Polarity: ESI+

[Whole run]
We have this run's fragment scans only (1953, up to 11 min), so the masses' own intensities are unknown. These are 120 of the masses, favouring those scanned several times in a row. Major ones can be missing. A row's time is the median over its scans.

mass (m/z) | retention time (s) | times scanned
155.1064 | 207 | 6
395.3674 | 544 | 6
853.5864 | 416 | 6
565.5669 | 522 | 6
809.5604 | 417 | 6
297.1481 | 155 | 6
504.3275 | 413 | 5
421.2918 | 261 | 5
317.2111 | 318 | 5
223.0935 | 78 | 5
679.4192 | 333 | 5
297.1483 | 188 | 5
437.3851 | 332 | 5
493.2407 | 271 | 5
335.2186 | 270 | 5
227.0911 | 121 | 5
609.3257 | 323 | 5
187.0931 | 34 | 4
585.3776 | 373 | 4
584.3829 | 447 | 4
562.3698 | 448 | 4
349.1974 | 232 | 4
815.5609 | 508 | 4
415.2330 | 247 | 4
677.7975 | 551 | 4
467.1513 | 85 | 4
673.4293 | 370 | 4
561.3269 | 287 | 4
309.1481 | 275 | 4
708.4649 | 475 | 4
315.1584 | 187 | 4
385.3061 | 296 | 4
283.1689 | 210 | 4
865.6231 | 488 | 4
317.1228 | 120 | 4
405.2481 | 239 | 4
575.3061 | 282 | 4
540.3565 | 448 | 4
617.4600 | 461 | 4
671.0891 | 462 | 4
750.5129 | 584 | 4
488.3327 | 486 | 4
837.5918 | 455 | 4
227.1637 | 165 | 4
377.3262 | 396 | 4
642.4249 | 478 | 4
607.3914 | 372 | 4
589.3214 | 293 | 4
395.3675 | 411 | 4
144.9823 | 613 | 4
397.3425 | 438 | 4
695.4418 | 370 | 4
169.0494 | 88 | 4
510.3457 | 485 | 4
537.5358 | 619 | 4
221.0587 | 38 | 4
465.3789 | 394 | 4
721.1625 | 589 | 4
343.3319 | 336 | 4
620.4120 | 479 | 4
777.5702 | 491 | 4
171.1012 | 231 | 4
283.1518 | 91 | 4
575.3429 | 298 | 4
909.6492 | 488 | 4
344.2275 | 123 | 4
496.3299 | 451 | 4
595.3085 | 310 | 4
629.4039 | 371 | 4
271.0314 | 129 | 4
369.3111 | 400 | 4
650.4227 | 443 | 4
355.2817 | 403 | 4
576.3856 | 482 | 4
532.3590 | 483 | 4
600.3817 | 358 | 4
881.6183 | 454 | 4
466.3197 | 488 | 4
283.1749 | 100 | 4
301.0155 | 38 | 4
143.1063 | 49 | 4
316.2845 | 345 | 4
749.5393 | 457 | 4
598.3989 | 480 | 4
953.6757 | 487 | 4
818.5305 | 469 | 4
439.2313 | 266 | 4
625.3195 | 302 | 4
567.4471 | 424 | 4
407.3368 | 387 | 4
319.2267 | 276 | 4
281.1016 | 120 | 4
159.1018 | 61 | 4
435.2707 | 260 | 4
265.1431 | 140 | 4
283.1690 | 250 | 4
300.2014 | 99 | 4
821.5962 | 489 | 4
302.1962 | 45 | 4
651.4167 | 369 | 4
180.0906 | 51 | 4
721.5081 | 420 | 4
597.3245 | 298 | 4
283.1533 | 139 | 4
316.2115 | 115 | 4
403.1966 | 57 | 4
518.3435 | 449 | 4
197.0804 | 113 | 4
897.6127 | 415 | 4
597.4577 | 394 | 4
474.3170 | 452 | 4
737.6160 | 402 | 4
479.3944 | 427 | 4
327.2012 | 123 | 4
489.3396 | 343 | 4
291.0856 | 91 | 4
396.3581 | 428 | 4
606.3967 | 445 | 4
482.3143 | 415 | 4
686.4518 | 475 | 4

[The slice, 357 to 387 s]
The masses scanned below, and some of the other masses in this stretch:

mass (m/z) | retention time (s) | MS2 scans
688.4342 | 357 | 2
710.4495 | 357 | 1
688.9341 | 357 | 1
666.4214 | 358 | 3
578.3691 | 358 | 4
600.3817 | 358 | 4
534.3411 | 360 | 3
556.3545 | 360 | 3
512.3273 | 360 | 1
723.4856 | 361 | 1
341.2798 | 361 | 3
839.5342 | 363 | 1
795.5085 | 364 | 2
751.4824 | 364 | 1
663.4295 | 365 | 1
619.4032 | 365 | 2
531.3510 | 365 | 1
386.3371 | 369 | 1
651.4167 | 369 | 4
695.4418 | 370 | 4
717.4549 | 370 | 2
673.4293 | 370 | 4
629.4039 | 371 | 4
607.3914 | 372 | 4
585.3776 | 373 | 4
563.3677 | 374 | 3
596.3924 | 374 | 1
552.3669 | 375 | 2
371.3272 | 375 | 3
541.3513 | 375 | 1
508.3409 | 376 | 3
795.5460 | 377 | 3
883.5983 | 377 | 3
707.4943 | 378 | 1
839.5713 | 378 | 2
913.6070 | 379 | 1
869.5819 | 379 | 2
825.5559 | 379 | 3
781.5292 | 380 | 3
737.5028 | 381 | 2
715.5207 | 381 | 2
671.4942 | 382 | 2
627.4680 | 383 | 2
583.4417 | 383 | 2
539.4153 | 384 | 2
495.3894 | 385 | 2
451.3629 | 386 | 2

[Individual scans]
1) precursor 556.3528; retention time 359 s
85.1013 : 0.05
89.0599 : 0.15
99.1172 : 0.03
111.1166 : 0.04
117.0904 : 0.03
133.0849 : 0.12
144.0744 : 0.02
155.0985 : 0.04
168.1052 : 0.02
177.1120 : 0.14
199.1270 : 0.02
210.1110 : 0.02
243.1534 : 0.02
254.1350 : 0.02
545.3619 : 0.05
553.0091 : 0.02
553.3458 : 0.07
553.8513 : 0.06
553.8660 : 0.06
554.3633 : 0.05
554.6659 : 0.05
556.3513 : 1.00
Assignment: Low-mass fragments fit 117.0904 C6H13O2+, 111.1166 C8H15+, 89.0599 C4H9O2+, 85.1013 C6H13+. Commonly read as 89.0599 (polyethylene glycol unit), though other structures fit.

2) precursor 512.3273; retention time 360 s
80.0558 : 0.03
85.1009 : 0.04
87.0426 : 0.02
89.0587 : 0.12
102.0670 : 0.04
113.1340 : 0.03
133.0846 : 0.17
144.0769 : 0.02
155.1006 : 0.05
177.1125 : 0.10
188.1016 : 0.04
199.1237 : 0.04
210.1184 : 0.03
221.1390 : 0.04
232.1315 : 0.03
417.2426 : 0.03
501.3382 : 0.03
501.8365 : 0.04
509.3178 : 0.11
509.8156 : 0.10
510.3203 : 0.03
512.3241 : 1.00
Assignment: Low-mass fragments fit 85.1009 C6H13+.

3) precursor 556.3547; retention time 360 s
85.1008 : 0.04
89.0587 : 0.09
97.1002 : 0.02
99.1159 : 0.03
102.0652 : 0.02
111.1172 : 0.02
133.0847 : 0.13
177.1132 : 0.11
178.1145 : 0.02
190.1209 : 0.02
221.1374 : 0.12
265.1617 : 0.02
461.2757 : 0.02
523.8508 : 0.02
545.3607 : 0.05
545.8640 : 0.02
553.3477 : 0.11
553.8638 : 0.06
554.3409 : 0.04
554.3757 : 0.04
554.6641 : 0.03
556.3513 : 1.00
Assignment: Low-mass fragments fit 99.1159 C7H15+, 85.1008 C6H13+.

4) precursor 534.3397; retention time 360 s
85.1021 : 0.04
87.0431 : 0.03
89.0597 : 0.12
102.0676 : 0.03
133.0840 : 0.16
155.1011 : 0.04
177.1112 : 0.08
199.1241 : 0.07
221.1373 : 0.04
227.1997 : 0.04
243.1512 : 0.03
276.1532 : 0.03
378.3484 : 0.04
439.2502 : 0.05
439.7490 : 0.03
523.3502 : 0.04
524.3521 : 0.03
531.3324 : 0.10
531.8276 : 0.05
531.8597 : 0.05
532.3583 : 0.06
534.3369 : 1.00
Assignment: Low-mass fragments fit 89.0597 C4H9O2+. Commonly read as 89.0597 (polyethylene glycol unit), though other structures fit.

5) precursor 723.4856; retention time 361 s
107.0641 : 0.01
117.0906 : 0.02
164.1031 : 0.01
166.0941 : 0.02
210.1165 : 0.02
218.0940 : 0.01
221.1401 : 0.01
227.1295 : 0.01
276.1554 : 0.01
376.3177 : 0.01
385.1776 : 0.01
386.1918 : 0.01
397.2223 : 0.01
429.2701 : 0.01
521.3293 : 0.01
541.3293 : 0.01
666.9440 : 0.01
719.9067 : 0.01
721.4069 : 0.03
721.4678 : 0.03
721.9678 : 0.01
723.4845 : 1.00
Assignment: Best ion formula, uncertain: C35H72NaO13+. Another ion of the same compound would help confirm this.

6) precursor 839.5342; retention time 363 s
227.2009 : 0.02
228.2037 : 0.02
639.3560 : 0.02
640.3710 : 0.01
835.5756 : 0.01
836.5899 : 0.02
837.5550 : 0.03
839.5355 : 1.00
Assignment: Best ion formula, uncertain: C40H80NaO16+. Another ion of the same compound would help confirm this.

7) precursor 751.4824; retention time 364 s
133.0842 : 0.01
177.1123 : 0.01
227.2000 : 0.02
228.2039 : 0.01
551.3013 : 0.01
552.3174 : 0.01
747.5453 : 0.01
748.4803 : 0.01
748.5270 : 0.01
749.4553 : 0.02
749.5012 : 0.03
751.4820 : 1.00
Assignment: Fragment formulas: 551.3013 C24H48NaO12+, 227.2000 C14H27O2+, 177.1123 C8H17O4+. Best ion formula, uncertain: C36H72NaO14+.

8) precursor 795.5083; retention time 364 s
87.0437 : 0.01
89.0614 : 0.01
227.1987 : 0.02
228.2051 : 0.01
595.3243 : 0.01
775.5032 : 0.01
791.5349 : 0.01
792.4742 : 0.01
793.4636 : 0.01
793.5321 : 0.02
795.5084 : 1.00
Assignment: Best ion formula, uncertain: C38H76NaO15+. Another ion of the same compound would help confirm this.

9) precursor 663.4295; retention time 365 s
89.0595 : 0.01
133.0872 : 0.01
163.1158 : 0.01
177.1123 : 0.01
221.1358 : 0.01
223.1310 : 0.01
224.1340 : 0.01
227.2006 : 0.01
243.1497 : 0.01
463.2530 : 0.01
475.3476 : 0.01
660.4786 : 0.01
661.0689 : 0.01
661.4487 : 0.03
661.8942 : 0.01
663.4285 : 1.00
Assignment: Best ion formula, uncertain: C32H64NaO12+. Another ion of the same compound would help confirm this.

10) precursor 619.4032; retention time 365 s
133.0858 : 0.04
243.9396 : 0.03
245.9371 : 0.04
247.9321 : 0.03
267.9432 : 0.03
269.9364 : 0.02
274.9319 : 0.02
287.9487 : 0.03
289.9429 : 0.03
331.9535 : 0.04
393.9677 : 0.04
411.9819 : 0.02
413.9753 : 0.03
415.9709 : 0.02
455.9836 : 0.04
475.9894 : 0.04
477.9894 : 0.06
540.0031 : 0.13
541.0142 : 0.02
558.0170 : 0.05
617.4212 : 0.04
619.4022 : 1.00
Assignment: Best ion formula, uncertain: C30H60NaO11+. A better scan would help confirm this.

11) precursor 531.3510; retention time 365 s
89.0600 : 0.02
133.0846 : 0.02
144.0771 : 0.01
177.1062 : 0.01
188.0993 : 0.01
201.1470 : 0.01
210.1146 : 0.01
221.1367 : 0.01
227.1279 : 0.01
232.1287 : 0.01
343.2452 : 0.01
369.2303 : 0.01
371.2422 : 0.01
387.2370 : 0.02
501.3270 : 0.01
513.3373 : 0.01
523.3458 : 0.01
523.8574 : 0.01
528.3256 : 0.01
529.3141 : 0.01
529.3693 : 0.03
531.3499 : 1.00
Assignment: Best ion formula, uncertain: C26H52NaO9+. Another ion of the same compound would help confirm this.

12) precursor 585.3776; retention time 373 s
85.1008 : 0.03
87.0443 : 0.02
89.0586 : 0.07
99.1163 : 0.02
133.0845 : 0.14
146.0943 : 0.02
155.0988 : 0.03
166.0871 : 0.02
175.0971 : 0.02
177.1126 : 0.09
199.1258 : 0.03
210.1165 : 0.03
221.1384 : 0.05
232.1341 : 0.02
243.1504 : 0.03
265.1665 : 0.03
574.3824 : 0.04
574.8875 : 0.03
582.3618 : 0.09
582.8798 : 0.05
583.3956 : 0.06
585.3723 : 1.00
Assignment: Best ion formula, uncertain: C33H54NaO7+. A better scan would help confirm this.

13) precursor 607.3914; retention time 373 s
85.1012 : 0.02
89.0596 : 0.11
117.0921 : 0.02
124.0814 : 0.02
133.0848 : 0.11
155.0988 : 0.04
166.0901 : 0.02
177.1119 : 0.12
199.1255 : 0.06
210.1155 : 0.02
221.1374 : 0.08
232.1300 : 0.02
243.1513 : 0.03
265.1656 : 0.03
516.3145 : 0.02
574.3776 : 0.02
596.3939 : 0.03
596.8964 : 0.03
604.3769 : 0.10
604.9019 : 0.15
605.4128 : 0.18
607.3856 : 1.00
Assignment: Low-mass fragments fit 89.0596 C4H9O2+, 85.1012 C6H13+. Commonly read as 89.0596 (polyethylene glycol unit), though other structures fit.

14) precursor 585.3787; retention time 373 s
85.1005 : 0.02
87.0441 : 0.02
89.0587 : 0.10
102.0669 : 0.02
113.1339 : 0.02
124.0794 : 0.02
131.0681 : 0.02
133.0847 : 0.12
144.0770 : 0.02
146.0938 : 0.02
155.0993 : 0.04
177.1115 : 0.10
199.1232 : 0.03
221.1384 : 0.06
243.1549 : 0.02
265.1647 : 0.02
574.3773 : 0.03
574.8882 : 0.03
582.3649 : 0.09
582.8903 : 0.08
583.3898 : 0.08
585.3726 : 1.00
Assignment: Best ion formula, uncertain: C33H54NaO7+. A better scan would help confirm this.

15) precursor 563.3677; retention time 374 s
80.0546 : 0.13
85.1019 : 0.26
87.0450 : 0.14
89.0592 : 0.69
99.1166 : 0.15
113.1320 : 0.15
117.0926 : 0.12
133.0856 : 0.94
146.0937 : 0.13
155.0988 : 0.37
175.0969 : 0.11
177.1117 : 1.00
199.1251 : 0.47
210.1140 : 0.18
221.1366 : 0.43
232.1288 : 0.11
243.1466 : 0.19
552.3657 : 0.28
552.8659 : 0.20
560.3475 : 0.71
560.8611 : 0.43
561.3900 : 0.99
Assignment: Low-mass fragments fit 133.0856 C6H13O3+, 113.1320 C8H17+, 99.1166 C7H15+, 89.0592 C4H9O2+. Commonly read as 133.0856 (polyethylene glycol unit), 89.0592 (polyethylene glycol unit), though other structures fit.

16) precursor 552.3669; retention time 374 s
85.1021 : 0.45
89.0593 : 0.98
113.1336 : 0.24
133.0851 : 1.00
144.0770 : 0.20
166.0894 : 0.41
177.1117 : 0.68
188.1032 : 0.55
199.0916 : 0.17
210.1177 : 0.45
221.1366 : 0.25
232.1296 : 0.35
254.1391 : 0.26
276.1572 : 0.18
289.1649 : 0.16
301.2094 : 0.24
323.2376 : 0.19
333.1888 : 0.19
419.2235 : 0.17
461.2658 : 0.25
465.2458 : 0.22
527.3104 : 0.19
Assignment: Low-mass fragments fit 89.0593 C4H9O2+. Commonly read as 89.0593 (polyethylene glycol unit), though other structures fit.

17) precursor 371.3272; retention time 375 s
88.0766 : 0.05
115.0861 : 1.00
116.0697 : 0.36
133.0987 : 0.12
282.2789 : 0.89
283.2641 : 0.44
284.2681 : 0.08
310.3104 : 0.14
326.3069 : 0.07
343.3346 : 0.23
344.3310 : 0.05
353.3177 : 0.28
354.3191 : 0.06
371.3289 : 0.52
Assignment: Low-mass fragments fit 116.0697 C5H10NO2+, 115.0861 C5H11N2O+.

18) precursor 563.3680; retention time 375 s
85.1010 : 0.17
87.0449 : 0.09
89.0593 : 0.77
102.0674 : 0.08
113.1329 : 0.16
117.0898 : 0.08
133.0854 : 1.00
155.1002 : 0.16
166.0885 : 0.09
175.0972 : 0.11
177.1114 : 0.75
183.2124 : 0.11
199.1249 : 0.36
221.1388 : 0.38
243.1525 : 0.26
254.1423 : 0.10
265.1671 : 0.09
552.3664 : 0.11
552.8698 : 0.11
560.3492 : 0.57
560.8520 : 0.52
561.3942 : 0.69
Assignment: Low-mass fragments fit 133.0854 C6H13O3+, 89.0593 C4H9O2+, 85.1010 C6H13+. Commonly read as 133.0854 (polyethylene glycol unit), 89.0593 (polyethylene glycol unit), though other structures fit.

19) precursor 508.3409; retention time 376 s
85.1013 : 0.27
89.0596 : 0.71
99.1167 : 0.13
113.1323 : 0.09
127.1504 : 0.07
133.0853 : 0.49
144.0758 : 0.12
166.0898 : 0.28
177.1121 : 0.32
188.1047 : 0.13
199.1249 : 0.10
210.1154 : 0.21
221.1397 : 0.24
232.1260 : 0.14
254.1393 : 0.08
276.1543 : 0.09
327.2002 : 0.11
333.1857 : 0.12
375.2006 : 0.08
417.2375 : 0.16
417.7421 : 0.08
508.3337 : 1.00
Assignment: Low-mass fragments fit 144.0758 C5H10N3O2+, 133.0853 C6H13O3+, 99.1167 C7H15+, 89.0596 C4H9O2+, 85.1013 C6H13+. Commonly read as 133.0853 (polyethylene glycol unit), 89.0596 (polyethylene glycol unit), though other structures fit.

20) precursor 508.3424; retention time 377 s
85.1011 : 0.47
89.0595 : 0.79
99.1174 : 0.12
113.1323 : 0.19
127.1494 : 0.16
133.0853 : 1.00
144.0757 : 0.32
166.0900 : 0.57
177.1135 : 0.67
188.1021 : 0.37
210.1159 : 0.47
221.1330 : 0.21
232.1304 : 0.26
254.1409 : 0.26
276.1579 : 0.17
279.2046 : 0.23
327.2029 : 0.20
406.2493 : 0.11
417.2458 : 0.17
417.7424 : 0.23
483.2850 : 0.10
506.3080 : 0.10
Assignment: Low-mass fragments fit 144.0757 C5H10N3O2+, 133.0853 C6H13O3+, 113.1323 C8H17+, 89.0595 C4H9O2+, 85.1011 C6H13+. Commonly read as 133.0853 (polyethylene glycol unit), 89.0595 (polyethylene glycol unit), though other structures fit.

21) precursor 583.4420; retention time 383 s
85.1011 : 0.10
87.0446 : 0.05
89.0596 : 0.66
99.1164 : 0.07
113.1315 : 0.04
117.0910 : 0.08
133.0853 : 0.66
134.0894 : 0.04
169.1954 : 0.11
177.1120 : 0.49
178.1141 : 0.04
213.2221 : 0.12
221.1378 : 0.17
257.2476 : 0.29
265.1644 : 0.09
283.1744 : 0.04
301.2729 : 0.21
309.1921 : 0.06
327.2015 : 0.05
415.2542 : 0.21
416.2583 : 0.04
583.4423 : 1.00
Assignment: [M+H]+ of C30H62O10; a weak lead is Polidocanol, CCCCCCCCCCCCOCCOCCOCCOCCOCCOCCOCCOCCOCCO or something close to it. Likely class: Organooxygen compounds.

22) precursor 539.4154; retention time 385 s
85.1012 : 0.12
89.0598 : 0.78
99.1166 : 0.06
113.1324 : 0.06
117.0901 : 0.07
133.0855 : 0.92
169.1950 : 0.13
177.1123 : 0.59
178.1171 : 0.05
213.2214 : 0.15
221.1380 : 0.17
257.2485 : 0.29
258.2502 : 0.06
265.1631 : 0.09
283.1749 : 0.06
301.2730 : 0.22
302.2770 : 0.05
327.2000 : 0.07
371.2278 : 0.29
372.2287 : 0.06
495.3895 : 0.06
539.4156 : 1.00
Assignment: [M+H]+ of C28H58O9; a weak lead is Octaethylene glycol monododecyl ether, CCCCCCCCCCCCOCCOCCOCCOCCOCCOCCOCCOCCO or something close to it. Likely class: Organooxygen compounds.

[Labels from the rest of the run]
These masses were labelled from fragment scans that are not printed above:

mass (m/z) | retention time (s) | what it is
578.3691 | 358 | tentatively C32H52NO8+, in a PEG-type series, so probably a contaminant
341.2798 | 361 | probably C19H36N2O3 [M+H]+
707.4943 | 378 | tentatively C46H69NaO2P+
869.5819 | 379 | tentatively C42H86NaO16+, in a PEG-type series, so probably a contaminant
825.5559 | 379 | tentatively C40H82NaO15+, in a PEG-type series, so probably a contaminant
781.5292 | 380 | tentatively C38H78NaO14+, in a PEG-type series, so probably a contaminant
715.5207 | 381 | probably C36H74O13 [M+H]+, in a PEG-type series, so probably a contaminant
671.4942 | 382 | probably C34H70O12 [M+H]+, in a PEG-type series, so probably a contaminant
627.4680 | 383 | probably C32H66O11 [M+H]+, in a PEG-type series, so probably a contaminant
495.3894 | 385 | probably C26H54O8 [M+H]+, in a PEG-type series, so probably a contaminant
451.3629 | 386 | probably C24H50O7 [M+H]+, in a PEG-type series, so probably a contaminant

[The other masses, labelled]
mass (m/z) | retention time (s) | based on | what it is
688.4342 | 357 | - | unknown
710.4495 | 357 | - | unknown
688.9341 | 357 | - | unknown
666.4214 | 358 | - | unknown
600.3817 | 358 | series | likely an ethoxylated polymer, one of a series 44.026 Da apart in neutral mass
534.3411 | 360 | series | likely an ethoxylated polymer, one of a series 44.026 Da apart in neutral mass
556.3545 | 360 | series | likely an ethoxylated polymer, one of a series 44.026 Da apart in neutral mass
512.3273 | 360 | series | likely an ethoxylated polymer, one of a series 44.026 Da apart in neutral mass
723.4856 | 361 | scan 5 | tentatively C35H72NaO13+
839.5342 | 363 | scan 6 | tentatively C40H80NaO16+
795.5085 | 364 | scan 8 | tentatively C38H76NaO15+
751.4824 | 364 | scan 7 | tentatively C36H72NaO14+
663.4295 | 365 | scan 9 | tentatively C32H64NaO12+
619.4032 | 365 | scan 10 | tentatively C30H60NaO11+
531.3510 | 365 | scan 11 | tentatively C26H52NaO9+
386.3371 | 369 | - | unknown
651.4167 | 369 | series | likely an ethoxylated polymer, one of a series 44.026 Da apart in neutral mass
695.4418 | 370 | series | likely an ethoxylated polymer, one of a series 44.026 Da apart in neutral mass
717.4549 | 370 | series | likely an ethoxylated polymer, one of a series 44.026 Da apart in neutral mass
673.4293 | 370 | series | likely an ethoxylated polymer, one of a series 44.026 Da apart in neutral mass
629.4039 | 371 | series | likely an ethoxylated polymer, one of a series 44.026 Da apart in neutral mass
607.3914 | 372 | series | likely an ethoxylated polymer, one of a series 44.026 Da apart in neutral mass
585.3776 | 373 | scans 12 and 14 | tentatively C33H54NaO7+, in a PEG-type series, so probably a contaminant
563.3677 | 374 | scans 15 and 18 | unknown
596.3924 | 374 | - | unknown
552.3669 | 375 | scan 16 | unknown
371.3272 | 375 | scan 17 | unknown
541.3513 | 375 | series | likely an ethoxylated polymer, one of a series 44.026 Da apart in neutral mass
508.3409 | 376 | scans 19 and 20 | unknown
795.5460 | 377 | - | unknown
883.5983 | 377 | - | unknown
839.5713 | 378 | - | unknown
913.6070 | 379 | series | likely an ethoxylated polymer, one of a series 44.026 Da apart in neutral mass
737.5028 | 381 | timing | probably [M+Na]+ of the molecule that gives 715.5207 (C36H74O13), in a PEG-type series, so probably a contaminant
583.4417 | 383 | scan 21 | tentatively Polidocanol or an isomer, C30H62O10 [M+H]+, usually a lab contaminant
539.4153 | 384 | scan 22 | tentatively Octaethylene glycol monododecyl ether or an isomer, C28H58O9 [M+H]+, usually a lab contaminant

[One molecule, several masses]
- At 381 s, 2 masses probably come from one molecule, C36H74O13, in a PEG-type series, so probably a contaminant: 715.5207 [M+H]+ and 737.5028 [M+Na]+.